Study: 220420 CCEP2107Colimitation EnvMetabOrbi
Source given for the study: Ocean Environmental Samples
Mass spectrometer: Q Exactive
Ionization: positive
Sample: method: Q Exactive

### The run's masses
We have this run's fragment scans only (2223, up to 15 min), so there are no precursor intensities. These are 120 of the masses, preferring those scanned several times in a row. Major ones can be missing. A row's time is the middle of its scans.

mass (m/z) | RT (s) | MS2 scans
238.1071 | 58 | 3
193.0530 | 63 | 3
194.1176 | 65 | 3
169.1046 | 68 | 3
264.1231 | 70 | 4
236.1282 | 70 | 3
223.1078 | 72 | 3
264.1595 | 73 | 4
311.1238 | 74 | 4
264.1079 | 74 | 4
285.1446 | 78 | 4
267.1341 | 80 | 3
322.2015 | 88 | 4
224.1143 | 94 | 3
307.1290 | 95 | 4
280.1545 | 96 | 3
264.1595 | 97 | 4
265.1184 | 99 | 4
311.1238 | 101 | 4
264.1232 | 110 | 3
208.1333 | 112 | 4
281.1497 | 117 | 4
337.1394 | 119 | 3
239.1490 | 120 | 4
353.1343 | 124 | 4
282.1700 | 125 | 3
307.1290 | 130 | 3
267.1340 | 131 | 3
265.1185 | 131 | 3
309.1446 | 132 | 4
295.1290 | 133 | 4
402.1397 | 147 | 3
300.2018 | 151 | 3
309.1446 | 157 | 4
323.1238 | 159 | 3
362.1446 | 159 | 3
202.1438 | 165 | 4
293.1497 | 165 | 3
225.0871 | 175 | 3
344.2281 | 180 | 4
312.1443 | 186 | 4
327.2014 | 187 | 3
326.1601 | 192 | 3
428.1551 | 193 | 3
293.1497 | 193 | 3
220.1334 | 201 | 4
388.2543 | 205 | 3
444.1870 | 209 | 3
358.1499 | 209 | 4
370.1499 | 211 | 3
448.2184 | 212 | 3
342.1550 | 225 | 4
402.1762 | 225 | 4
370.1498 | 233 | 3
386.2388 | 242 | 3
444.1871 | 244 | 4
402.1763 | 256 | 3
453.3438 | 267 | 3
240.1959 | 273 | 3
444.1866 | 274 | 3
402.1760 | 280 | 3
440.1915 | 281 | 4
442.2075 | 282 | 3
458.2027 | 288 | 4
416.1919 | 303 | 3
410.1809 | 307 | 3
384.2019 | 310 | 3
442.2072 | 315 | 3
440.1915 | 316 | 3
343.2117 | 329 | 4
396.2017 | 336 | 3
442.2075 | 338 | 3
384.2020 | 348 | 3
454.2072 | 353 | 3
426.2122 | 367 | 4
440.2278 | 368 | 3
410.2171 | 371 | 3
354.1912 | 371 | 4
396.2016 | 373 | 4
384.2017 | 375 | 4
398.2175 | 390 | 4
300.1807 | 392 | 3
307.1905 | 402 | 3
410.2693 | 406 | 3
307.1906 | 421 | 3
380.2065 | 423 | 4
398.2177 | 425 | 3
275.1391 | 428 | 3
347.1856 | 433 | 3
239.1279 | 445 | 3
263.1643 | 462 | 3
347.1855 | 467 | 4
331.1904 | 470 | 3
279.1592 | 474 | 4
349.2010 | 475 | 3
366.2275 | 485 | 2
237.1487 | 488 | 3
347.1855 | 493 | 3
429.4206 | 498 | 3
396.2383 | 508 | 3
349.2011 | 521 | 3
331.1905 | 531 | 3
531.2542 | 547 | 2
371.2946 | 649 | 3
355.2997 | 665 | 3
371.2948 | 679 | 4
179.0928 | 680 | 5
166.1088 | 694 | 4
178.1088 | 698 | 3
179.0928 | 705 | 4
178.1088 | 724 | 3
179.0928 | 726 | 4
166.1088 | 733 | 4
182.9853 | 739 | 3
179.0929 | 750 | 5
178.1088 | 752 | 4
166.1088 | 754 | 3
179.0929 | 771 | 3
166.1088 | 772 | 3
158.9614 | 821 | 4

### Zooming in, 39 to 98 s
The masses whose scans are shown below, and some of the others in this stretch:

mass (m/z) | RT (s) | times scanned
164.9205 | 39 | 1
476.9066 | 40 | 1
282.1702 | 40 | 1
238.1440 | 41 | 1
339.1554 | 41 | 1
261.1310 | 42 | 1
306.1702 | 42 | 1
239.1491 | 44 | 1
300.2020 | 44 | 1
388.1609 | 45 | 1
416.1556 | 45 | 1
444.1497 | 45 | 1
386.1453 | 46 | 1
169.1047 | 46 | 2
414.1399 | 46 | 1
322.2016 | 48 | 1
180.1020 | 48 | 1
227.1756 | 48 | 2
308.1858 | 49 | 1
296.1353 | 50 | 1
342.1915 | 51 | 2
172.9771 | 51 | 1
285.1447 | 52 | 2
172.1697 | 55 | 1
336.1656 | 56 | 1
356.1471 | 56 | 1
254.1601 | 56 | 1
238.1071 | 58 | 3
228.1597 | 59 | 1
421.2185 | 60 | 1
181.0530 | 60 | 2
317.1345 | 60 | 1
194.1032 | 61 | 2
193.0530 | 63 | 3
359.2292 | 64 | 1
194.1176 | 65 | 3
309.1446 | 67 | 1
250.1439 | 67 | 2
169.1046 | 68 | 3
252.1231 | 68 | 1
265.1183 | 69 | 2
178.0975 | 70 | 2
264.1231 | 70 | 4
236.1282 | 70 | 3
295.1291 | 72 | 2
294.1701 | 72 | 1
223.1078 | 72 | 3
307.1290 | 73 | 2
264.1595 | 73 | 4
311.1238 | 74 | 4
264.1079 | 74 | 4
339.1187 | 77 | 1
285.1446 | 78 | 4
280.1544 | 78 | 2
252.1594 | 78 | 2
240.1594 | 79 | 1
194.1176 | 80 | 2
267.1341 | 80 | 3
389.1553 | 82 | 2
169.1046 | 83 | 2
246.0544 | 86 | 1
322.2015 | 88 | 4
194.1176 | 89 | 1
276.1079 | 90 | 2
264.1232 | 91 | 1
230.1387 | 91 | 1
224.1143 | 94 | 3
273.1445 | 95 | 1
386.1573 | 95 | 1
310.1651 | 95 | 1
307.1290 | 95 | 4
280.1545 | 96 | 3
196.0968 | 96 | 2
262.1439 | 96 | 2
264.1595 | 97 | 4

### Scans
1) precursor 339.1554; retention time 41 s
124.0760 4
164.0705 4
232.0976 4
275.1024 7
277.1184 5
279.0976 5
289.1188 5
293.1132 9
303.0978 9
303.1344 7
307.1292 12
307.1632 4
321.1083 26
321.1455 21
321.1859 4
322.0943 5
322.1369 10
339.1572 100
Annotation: The ion is C16H23N2O6+.
Ranked candidates for C16H22N2O6 [M+H]+:
  Pyriferine b, C=C1CCC(OC)C(=O)C1=C(O)C1(C)NC(=O)CCC(N)C(=O)O1: 0.13
  something else: 0.87
Assigned peaks:
  m/z 339.1572 C16H23N2O6+ (precursor)
  m/z 321.1455 C16H21N2O5+ loss of H2O
  m/z 307.1292 C15H19N2O5+ loss of CH4O
  m/z 303.1344 C16H19N2O4+ loss of 2 H2O
  m/z 293.1132 C14H17N2O5+ loss of C2H6O
  m/z 289.1188 C15H17N2O4+
  m/z 279.0976 C13H15N2O5+ loss of C3H8O
  m/z 277.1184 C14H17N2O4+ loss of C2H6O2
  m/z 275.1024 C14H15N2O4+
  m/z 232.0976 C13H14NO3+
  m/z 164.0705 C9H10NO2+
  m/z 124.0760 C7H10NO+

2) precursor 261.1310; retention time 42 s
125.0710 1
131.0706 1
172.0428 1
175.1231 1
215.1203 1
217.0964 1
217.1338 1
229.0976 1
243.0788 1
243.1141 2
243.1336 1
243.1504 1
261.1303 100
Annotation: The ion is C10H22NaO6+. This ion alone may not settle the call.

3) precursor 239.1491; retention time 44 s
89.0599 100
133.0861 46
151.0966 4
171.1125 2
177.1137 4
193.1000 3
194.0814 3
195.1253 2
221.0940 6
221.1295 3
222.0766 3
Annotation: Likely pentaethylene glycol, OCCOCCOCCOCCOCCO (C10H22O6, [M+H]+).
Ranked candidates for C10H22O6 [M+H]+:
  pentaethylene glycol, OCCOCCOCCOCCOCCO: 0.83
  something else: 0.17
Assigned peaks:
  m/z 133.0861 C6H13O3+ (*CCOCCOCCO)
  m/z 89.0599 C4H9O2+ (*CCOCCO)

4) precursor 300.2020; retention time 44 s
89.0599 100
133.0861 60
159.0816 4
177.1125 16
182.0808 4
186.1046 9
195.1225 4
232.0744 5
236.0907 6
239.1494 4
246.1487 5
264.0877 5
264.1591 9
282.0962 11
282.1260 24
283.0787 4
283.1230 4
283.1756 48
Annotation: The ion is C12H30NO7+. This ion alone may not settle the call.
Assigned peaks:
  m/z 283.1756 C12H27O7+ loss of NH3
  m/z 133.0861 C6H13O3+
  m/z 89.0599 C4H9O2+

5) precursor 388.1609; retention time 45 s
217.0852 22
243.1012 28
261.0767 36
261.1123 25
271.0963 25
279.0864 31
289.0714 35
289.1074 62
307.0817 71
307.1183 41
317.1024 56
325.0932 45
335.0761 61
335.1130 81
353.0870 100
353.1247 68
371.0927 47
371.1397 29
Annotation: C17H26NO9+; most likely C17H22O9 as [M+NH4]+. No structure assigned.
Assigned peaks:
  m/z 335.1130 C17H19O7+ loss of 2 H2O + NH3
  m/z 317.1024 C17H17O6+
  m/z 307.1183 C16H19O6+
  m/z 307.0817 C15H15O7+
  m/z 289.1074 C16H17O5+
  m/z 289.0714 C15H13O6+
  m/z 279.0864 C14H15O6+
  m/z 271.0963 C16H15O4+
  m/z 261.1123 C15H17O4+
  m/z 261.0767 C14H13O5+
  m/z 243.1012 C15H15O3+

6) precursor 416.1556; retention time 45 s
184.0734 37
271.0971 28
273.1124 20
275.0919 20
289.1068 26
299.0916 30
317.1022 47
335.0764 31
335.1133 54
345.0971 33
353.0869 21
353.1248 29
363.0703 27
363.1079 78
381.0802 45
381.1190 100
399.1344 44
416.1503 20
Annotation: Losses from the precursor: H2O + NH3 to 381.1190. Candidate ion formulas, none certain: C18H26NO10+, score 0.55. Assuming C18H26NO10+: fragment formulas: 381.1190 C18H21O9+, 363.1079 C18H19O8+, 353.0869 C16H17O9+, 345.0971 C18H17O7+, 335.1133 C17H19O7+, 335.0764 C16H15O8+, 317.1022 C17H17O6+, 299.0916 C17H15O5+, 289.1068 C16H17O5+, 275.0919 C15H15O5+, 273.1124 C16H17O4+, 271.0971 C16H15O4+.

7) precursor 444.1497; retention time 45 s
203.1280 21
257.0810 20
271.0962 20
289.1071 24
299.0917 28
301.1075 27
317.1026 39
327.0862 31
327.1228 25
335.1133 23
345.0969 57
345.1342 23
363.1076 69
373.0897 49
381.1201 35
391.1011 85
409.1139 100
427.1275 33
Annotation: C19H26NO11+; most likely C19H22O11 as [M+NH4]+. No structure assigned.
Assigned peaks:
  m/z 409.1139 C19H21O10+ loss of H2O + NH3
  m/z 363.1076 C18H19O8+
  m/z 345.0969 C18H17O7+
  m/z 335.1133 C17H19O7+
  m/z 327.0862 C18H15O6+
  m/z 317.1026 C17H17O6+
  m/z 301.1075 C17H17O5+
  m/z 299.0917 C17H15O5+
  m/z 289.1071 C16H17O5+
  m/z 271.0962 C16H15O4+
  m/z 203.1280 C10H19O4+

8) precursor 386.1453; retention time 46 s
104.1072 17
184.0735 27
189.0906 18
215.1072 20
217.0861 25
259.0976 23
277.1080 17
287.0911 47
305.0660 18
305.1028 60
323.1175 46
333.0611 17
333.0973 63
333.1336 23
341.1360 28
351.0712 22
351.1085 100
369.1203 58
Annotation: C17H24NO9+; most likely C17H20O9 as [M+NH4]+. No structure assigned.
Assigned peaks:
  m/z 351.1085 C17H19O8+ loss of H2O + NH3
  m/z 333.0973 C17H17O7+ loss of 2 H2O + NH3
  m/z 305.1028 C16H17O6+
  m/z 305.0660 C15H13O7+
  m/z 287.0911 C16H15O5+
  m/z 277.1080 C15H17O5+
  m/z 259.0976 C15H15O4+
  m/z 217.0861 C13H13O3+
  m/z 215.1072 C14H15O2+
  m/z 189.0906 C12H13O2+

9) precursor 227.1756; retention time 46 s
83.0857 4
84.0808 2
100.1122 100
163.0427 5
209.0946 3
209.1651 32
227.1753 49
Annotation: The ion is C12H23N2O2+.
Assigned peaks:
  m/z 227.1753 C12H23N2O2+ (precursor)
  m/z 209.1651 C12H21N2O+ loss of H2O
  m/z 100.1122 C6H14N+

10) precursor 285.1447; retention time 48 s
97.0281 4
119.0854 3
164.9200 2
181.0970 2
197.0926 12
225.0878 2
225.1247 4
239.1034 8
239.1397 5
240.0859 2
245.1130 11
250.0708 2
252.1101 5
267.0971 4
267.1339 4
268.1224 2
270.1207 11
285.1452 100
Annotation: Tentatively CCC=NC1=C(OC)C(=NCC(=O)O)CC(O)(CO)C1 or a related isomer (C13H20N2O5, [M+H]+).
Ranked candidates for C13H20N2O5 [M+H]+:
  CCC=NC1=C(OC)C(=NCC(=O)O)CC(O)(CO)C1: 0.34
  something else: 0.66
Assigned peaks:
  m/z 285.1452 C13H21N2O5+ (precursor)
  m/z 270.1207 C12H18N2O5+•
  m/z 267.1339 C13H19N2O4+ loss of H2O
  m/z 252.1101 C12H16N2O4+•
  m/z 245.1130 C10H17N2O5+ loss of C3H4
  m/z 240.0859 C11H14NO5+ loss of C2H7N
  m/z 239.1397 C12H19N2O3+ loss of CH2O2
  m/z 239.1034 C11H15N2O4+ loss of C2H6O
  m/z 225.0878 C10H13N2O4+ loss of C3H8O
  m/z 197.0926 C9H13N2O3+ loss of C4H8O2
  m/z 181.0970 C9H13N2O2+
  m/z 119.0854 C9H11+
  m/z 97.0281 C5H5O2+

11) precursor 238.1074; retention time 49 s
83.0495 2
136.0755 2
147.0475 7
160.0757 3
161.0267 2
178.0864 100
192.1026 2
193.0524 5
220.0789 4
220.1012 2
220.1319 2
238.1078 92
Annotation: C12H16NO4+; most likely C12H15NO4 as [M+H]+. No structure assigned.
Assigned peaks:
  m/z 238.1078 C12H16NO4+ (precursor)
  m/z 178.0864 C10H12NO2+ loss of C2H4O2

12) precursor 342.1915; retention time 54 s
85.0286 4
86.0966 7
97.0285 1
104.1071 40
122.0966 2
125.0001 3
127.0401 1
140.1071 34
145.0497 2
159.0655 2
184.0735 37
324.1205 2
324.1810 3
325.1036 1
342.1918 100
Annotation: The ion is best explained as C17H28NO6+.
Assigned peaks:
  m/z 342.1918 C17H28NO6+ (precursor)
  m/z 324.1810 C17H26NO5+ loss of H2O
  m/z 159.0655 C7H11O4+
  m/z 145.0497 C6H9O4+
  m/z 140.1071 C8H14NO+
  m/z 122.0966 C8H12N+
  m/z 104.1071 C5H14NO+
  m/z 86.0966 C5H12N+
  m/z 85.0286 C4H5O2+

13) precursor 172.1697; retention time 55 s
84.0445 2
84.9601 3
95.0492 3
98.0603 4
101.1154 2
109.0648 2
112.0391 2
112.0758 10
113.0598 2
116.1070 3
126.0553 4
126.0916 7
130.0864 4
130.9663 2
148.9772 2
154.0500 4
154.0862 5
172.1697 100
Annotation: Best ion formula, uncertain: C10H22NO+.

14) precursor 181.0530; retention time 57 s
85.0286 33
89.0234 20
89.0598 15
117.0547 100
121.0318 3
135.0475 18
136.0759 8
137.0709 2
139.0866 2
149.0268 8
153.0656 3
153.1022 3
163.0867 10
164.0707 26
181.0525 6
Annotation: C6H13O4S+; most likely C6H12O4S as [M+H]+. No structure assigned.
Assigned peaks:
  m/z 181.0525 C6H13O4S+ (precursor)
  m/z 149.0268 C5H9O3S+ loss of CH4O
  m/z 135.0475 C5H11O2S+ loss of CH2O2
  m/z 117.0547 C5H9O3+ loss of CH4OS
  m/z 89.0598 C4H9O2+ loss of C2H4O2S
  m/z 89.0234 C3H5O3+ loss of C3H8OS
  m/z 85.0286 C4H5O2+

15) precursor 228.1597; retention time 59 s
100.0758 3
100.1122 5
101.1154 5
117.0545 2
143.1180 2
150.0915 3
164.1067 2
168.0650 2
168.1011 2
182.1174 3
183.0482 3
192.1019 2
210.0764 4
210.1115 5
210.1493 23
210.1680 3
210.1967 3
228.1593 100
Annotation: The ion is C12H22NO3+.
Assigned peaks:
  m/z 228.1593 C12H22NO3+ (precursor)
  m/z 210.1493 C12H20NO2+ loss of H2O
  m/z 182.1174 C10H16NO2+ loss of C2H6O
  m/z 168.1011 C9H14NO2+ loss of C3H8O
  m/z 164.1067 C10H14NO+
  m/z 150.0915 C9H12NO+
  m/z 117.0545 C5H9O3+
  m/z 100.1122 C6H14N+
  m/z 100.0758 C5H10NO+

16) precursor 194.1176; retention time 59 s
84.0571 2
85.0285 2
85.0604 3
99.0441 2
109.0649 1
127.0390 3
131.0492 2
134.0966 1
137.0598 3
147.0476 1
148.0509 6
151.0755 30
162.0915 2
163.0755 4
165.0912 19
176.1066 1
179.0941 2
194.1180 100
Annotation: The ion is C11H16NO2+.
Assigned peaks:
  m/z 194.1180 C11H16NO2+ (precursor)
  m/z 176.1066 C11H14NO+ loss of H2O
  m/z 165.0912 C10H13O2+ loss of CH3N
  m/z 163.0755 C10H11O2+ loss of CH5N
  m/z 162.0915 C10H12NO+ loss of CH4O
  m/z 151.0755 C9H11O2+ loss of C2H5N
  m/z 137.0598 C8H9O2+ loss of C3H7N
  m/z 131.0492 C9H7O+
  m/z 109.0649 C7H9O+ loss of C4H7NO
  m/z 99.0441 C5H7O2+ loss of C6H9N
  m/z 85.0285 C4H5O2+

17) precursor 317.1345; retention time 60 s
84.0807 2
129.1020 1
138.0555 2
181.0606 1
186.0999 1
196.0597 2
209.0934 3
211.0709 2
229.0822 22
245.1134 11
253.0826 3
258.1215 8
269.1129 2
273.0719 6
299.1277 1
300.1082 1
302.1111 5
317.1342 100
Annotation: C13H21N2O7+; most likely C13H20N2O7 as [M+H]+. No structure assigned.
Ranked candidates for C13H20N2O7 [M+H]+:
  COC1=C(NCC(=O)O)CC(O)(CO)CC1=NC=C(O)CO (in silico): 0.06
  COC1=C(NCC(=O)O)CC(O)(CO)CC1=NC(C)C(=O)O (in silico): 0.05
  something else: 0.89
Assigned peaks:
  m/z 317.1342 C13H21N2O7+ (precursor)
  m/z 302.1111 C12H18N2O7+•
  m/z 300.1082 C13H18NO7+ loss of NH3
  m/z 273.0719 C10H13N2O7+ loss of C3H8
  m/z 269.1129 C12H17N2O5+ loss of CH4O2
  m/z 258.1215 C11H18N2O5+•
  m/z 253.0826 C11H13N2O5+
  m/z 245.1134 C10H17N2O5+ loss of C3H4O2
  m/z 229.0822 C9H13N2O5+ loss of C4H8O2
  m/z 211.0709 C9H11N2O4+
  m/z 196.0597 C9H10NO4+
  m/z 181.0606 C8H9N2O3+
  m/z 138.0555 C7H8NO2+
  m/z 129.1020 C6H13N2O+
  m/z 84.0807 C5H10N+

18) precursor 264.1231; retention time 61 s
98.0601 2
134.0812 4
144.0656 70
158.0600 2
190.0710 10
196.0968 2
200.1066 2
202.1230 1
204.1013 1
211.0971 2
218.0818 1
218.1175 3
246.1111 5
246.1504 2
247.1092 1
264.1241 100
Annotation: C14H18NO4+; most likely C14H17NO4 as [M+H]+. No structure assigned.
Ranked candidates for C14H17NO4 [M+H]+:
  2-morpholin-4-yl-4-oxo-4-phenylbutanoic acid, O=C(CC(C(=O)O)N1CCOCC1)c1ccccc1: 0.31
  something else: 0.69
Assigned peaks:
  m/z 264.1241 C14H18NO4+ (precursor)
  m/z 218.1175 C13H16NO2+ loss of CH2O2
  m/z 144.0656 C6H10NO3+
  m/z 134.0812 C5H12NO3+

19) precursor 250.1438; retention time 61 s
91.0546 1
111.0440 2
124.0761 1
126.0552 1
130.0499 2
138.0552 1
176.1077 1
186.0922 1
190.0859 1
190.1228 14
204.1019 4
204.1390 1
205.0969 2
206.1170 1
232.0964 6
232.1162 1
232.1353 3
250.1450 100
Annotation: The ion is C14H20NO3+.
Assigned peaks:
  m/z 250.1450 C14H20NO3+ (precursor)
  m/z 206.1170 C12H16NO2+ loss of C2H4O
  m/z 204.1390 C13H18NO+ loss of CH2O2
  m/z 204.1019 C12H14NO2+ loss of C2H6O
  m/z 190.1228 C12H16NO+ loss of C2H4O2
  m/z 190.0859 C11H12NO2+ loss of C3H8O
  m/z 186.0922 C12H12NO+
  m/z 176.1077 C11H14NO+ loss of C3H6O2
  m/z 138.0552 C7H8NO2+
  m/z 130.0499 C5H8NO3+
  m/z 126.0552 C6H8NO2+
  m/z 124.0761 C7H10NO+
  m/z 111.0440 C6H7O2+
  m/z 91.0546 C7H7+

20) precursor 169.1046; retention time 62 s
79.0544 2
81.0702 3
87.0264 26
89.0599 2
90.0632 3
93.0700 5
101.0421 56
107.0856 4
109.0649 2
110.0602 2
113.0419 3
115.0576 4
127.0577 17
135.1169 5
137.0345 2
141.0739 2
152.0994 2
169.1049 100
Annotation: The ion is C10H17S+.
Assigned peaks:
  m/z 169.1049 C10H17S+ (precursor)
  m/z 135.1169 C10H15+ loss of H2S
  m/z 127.0577 C7H11S+ loss of C3H6
  m/z 115.0576 C6H11S+ loss of C4H6
  m/z 113.0419 C6H9S+ loss of C4H8
  m/z 107.0856 C8H11+ loss of C2H6S
  m/z 101.0421 C5H9S+ loss of C5H8
  m/z 93.0700 C7H9+ loss of C3H8S
  m/z 87.0264 C4H7S+ loss of C6H10
  m/z 81.0702 C6H9+ loss of C4H8S
  m/z 79.0544 C6H7+ loss of C4H10S

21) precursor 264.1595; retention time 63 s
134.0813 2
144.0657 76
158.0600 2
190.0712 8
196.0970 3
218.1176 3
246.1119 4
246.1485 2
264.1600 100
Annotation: The ion is C15H22NO3+.
Assigned peaks:
  m/z 264.1600 C15H22NO3+ (precursor)
  m/z 144.0657 C6H10NO3+

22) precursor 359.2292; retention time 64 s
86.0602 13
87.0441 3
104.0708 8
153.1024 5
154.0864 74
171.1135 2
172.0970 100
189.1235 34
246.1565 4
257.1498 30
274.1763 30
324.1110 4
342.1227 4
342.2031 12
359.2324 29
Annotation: C16H31N4O5+; most likely C16H30N4O5 as [M+H]+. No structure assigned.
Ranked candidates for C16H30N4O5 [M+H]+:
  NCCCC(=O)NCCCC(=O)NCCCC(=O)NCCCC(=O)O: 0.47
  something else: 0.53
Assigned peaks:
  m/z 359.2324 C16H31N4O5+ (precursor)
  m/z 342.2031 C16H28N3O5+ loss of NH3
  m/z 274.1763 C12H24N3O4+ loss of C4H7NO
  m/z 257.1498 C12H21N2O4+
  m/z 189.1235 C8H17N2O3+
  m/z 172.0970 C8H14NO3+
  m/z 154.0864 C8H12NO2+
  m/z 153.1024 C8H13N2O+
  m/z 104.0708 C4H10NO2+
  m/z 86.0602 C4H8NO+

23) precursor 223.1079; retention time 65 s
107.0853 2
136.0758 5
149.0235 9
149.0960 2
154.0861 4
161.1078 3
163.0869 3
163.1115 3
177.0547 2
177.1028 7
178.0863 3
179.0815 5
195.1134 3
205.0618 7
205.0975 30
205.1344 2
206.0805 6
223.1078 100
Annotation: The ion is C11H15N2O3+.
Assigned peaks:
  m/z 223.1078 C11H15N2O3+ (precursor)
  m/z 206.0805 C11H12NO3+ loss of NH3
  m/z 205.0975 C11H13N2O2+ loss of H2O
  m/z 195.1134 C10H15N2O2+ loss of CO
  m/z 179.0815 C9H11N2O2+ loss of C2H4O
  m/z 178.0863 C10H12NO2+ loss of CH3NO
  m/z 177.1028 C10H13N2O+ loss of CH2O2
  m/z 177.0547 C10H9O3+ loss of CH6N2
  m/z 163.0869 C9H11N2O+ loss of C2H4O2
  m/z 161.1078 C10H13N2+ loss of CH2O3
  m/z 154.0861 C8H12NO2+ loss of C3H3NO
  m/z 149.0960 C10H13O+ loss of CH2N2O2
  m/z 149.0235 C8H5O3+ loss of C3H10N2
  m/z 136.0758 C8H10NO+ loss of C3H5NO2
  m/z 107.0853 C8H11+

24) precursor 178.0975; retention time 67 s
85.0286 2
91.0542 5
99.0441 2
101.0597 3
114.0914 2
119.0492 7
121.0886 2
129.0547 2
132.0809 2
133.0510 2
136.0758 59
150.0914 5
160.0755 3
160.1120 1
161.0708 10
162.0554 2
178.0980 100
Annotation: The ion is C9H12N3O+.
Assigned peaks:
  m/z 178.0980 C9H12N3O+ (precursor)
  m/z 161.0708 C9H9N2O+ loss of NH3
  m/z 136.0758 C8H10NO+ loss of CH2N2
  m/z 119.0492 C8H7O+ loss of CH5N3
  m/z 91.0542 C7H7+ loss of C2H5N3O

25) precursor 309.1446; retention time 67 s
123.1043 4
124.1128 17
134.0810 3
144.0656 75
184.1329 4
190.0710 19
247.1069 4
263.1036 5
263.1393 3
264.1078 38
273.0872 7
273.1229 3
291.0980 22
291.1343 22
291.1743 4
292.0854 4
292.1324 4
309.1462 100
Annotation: The ion is C15H21N2O5+.
Assigned peaks:
  m/z 309.1462 C15H21N2O5+ (precursor)
  m/z 291.1343 C15H19N2O4+ loss of H2O
  m/z 263.1036 C13H15N2O4+ loss of C2H6O
  m/z 190.0710 C7H12NO5+
  m/z 184.1329 C10H18NO2+
  m/z 144.0656 C6H10NO3+
  m/z 134.0810 C5H12NO3+
  m/z 124.1128 C8H14N+

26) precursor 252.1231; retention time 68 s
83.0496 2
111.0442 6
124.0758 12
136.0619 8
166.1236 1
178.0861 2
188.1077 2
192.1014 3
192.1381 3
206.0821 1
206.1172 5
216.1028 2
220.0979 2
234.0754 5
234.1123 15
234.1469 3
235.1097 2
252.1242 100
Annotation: The ion is C13H18NO4+.
Assigned peaks:
  m/z 252.1242 C13H18NO4+ (precursor)
  m/z 234.1123 C13H16NO3+ loss of H2O
  m/z 220.0979 C12H14NO3+ loss of CH4O
  m/z 216.1028 C13H14NO2+ loss of 2 H2O
  m/z 206.1172 C12H16NO2+ loss of CH2O2
  m/z 206.0821 C11H12NO3+ loss of C2H6O
  m/z 192.1014 C11H14NO2+ loss of C2H4O2
  m/z 188.1077 C12H14NO+ loss of CH2O2 + H2O
  m/z 178.0861 C10H12NO2+ loss of C3H6O2
  m/z 166.1236 C10H16NO+ loss of C3H2O3
  m/z 124.0758 C7H10NO+
  m/z 111.0442 C6H7O2+
  m/z 83.0496 C5H7O+

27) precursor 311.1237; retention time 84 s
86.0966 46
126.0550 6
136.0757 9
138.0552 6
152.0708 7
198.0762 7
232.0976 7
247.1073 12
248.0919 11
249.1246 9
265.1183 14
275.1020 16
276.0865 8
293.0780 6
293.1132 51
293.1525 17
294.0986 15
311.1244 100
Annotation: C14H19N2O6+; most likely C14H18N2O6 as [M+H]+. No structure assigned.
Assigned peaks:
  m/z 311.1244 C14H19N2O6+ (precursor)
  m/z 293.1132 C14H17N2O5+ loss of H2O
  m/z 276.0865 C14H14NO5+ loss of H2O + NH3
  m/z 275.1020 C14H15N2O4+ loss of 2 H2O
  m/z 265.1183 C13H17N2O4+ loss of CH2O2
  m/z 249.1246 C13H17N2O3+ loss of CH2O3
  m/z 248.0919 C13H14NO4+ loss of CH5NO2
  m/z 247.1073 C13H15N2O3+ loss of CH2O2 + H2O
  m/z 232.0976 C13H14NO3+ loss of CH5NO3
  m/z 198.0762 C9H12NO4+
  m/z 152.0708 C8H10NO2+
  m/z 138.0552 C7H8NO2+
  m/z 136.0757 C8H10NO+
  m/z 126.0550 C6H8NO2+
  m/z 86.0966 C5H12N+

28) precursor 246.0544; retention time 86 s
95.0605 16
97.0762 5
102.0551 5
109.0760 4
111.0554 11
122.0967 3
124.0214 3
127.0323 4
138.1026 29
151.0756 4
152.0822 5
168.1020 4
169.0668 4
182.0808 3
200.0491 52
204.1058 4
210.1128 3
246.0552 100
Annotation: Best ion formula, uncertain: C8H12N3O4S+.
Assigned peaks:
  m/z 246.0552 C8H12N3O4S+ (precursor)
  m/z 200.0491 C7H10N3O2S+ loss of CH2O2
  m/z 152.0822 C7H10N3O+ loss of CH2O3S
  m/z 138.1026 C7H12N3+
  m/z 127.0323 C5H7N2S+
  m/z 124.0214 C6H6NS+
  m/z 122.0967 C8H12N+
  m/z 111.0554 C5H7N2O+
  m/z 109.0760 C6H9N2+
  m/z 102.0551 C4H8NO2+
  m/z 97.0762 C5H9N2+
  m/z 95.0605 C5H7N2+

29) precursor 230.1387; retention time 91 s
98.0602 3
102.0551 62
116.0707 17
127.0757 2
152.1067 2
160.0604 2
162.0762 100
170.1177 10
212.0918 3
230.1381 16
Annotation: C11H20NO4+; most likely C11H19NO4 as [M+H]+. No structure assigned. Class: Carboxylic acids and derivatives.
Assigned peaks:
  m/z 230.1381 C11H20NO4+ (precursor)
  m/z 170.1177 C9H16NO2+ loss of C2H4O2
  m/z 162.0762 C6H12NO4+ loss of C5H8
  m/z 116.0707 C5H10NO2+
  m/z 102.0551 C4H8NO2+

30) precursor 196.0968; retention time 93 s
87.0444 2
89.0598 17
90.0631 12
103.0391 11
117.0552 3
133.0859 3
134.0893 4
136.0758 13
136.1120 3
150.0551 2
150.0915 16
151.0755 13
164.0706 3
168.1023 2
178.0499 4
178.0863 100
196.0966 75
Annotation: The ion is C10H14NO3+.
Assigned peaks:
  m/z 196.0966 C10H14NO3+ (precursor)
  m/z 178.0863 C10H12NO2+ loss of H2O
  m/z 151.0755 C9H11O2+ loss of CH3NO
  m/z 150.0915 C9H12NO+ loss of CH2O2
  m/z 136.0758 C8H10NO+ loss of C2H4O2
  m/z 103.0391 C4H7O3+ loss of C6H7N
  m/z 89.0598 C4H9O2+

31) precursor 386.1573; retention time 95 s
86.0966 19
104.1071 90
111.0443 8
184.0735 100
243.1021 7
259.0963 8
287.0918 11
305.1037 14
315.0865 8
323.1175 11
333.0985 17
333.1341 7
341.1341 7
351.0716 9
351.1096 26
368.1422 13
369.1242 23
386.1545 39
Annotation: A weak lead: LPC 6:1;O2, C14H28NO9P, [M+H]+.
Assigned peaks:
  m/z 386.1545 C14H29NO9P+ (precursor)
  m/z 287.0918 C12H18NO5P+•
  m/z 184.0735 C5H15NO4P+
  m/z 111.0443 C6H7O2+
  m/z 104.1071 C5H14NO+
  m/z 86.0966 C5H12N+

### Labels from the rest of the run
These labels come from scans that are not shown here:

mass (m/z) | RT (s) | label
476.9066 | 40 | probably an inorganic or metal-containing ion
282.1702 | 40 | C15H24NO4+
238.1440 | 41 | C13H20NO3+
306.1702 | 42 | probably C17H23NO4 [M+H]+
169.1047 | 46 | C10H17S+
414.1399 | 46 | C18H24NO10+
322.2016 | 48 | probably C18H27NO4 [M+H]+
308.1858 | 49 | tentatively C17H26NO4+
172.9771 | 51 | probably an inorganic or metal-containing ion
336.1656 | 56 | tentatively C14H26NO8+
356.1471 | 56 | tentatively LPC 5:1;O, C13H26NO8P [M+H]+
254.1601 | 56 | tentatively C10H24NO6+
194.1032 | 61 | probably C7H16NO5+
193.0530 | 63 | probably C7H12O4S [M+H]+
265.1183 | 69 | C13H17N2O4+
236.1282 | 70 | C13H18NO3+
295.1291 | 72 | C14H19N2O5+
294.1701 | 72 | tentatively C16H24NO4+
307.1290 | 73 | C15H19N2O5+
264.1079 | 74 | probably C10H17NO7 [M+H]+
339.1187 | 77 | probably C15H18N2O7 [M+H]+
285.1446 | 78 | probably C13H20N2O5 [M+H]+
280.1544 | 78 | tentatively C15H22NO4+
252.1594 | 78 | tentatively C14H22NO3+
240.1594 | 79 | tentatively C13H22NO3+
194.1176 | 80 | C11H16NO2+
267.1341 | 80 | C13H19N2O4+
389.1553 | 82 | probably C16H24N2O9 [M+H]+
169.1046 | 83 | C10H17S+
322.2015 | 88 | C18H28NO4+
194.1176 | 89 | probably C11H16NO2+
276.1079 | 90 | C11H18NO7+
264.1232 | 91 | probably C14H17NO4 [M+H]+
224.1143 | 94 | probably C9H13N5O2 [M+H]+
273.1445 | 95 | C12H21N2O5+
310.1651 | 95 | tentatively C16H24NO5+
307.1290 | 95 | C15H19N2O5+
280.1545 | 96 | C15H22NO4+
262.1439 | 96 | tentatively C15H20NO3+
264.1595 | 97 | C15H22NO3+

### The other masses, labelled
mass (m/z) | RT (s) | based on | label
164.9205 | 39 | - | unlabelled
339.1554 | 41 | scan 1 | C16H23N2O6+
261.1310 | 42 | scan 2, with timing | probably [M+Na]+ of the molecule that gives 239.1491 (likely pentaethylene glycol), usually a lab contaminant
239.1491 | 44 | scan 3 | likely pentaethylene glycol, C10H22O6 [M+H]+, usually a lab contaminant
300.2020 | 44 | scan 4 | probably C12H30NO7+
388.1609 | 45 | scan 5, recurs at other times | probably C17H22O9 [M+NH4]+ (perhaps background, or a peak's tail)
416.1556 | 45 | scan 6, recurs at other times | unlabelled (perhaps background, or a peak's tail)
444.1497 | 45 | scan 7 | probably C19H22O11 [M+NH4]+
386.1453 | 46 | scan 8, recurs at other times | probably C17H20O9 [M+NH4]+ (perhaps background, or a peak's tail)
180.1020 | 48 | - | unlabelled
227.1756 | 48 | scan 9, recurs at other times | C12H23N2O2+ (perhaps background, or a peak's tail)
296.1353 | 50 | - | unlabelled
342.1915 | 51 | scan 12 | C17H28NO6+
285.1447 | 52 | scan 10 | tentatively CCC=NC1=C(OC)C(=NCC(=O)O)CC(O)(CO)C1 or an isomer, C13H20N2O5 [M+H]+
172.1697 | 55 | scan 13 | tentatively C10H22NO+
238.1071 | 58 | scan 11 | probably C12H15NO4 [M+H]+
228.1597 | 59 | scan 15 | C12H22NO3+
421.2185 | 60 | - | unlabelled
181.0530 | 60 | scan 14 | probably C6H12O4S [M+H]+
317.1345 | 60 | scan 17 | probably C13H20N2O7 [M+H]+
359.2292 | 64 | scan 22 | probably C16H30N4O5 [M+H]+
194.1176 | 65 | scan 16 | C11H16NO2+
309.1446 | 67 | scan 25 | C15H21N2O5+
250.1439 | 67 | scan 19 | C14H20NO3+
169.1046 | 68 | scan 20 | C10H17S+
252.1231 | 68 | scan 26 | C13H18NO4+
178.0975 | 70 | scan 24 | C9H12N3O+
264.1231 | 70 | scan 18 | probably C14H17NO4 [M+H]+
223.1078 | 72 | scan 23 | C11H15N2O3+
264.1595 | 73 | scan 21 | C15H22NO3+
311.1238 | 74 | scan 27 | probably C14H18N2O6 [M+H]+
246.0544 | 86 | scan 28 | tentatively C8H12N3O4S+
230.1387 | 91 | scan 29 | probably C11H19NO4 [M+H]+
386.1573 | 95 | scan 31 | tentatively LPC 6:1;O2, C14H28NO9P [M+H]+
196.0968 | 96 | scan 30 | C10H14NO3+

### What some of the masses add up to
- At 44 s, 2 masses probably come from one molecule, likely pentaethylene glycol (C10H22O6), usually a lab contaminant: 239.1491 [M+H]+ and 261.1310 [M+Na]+.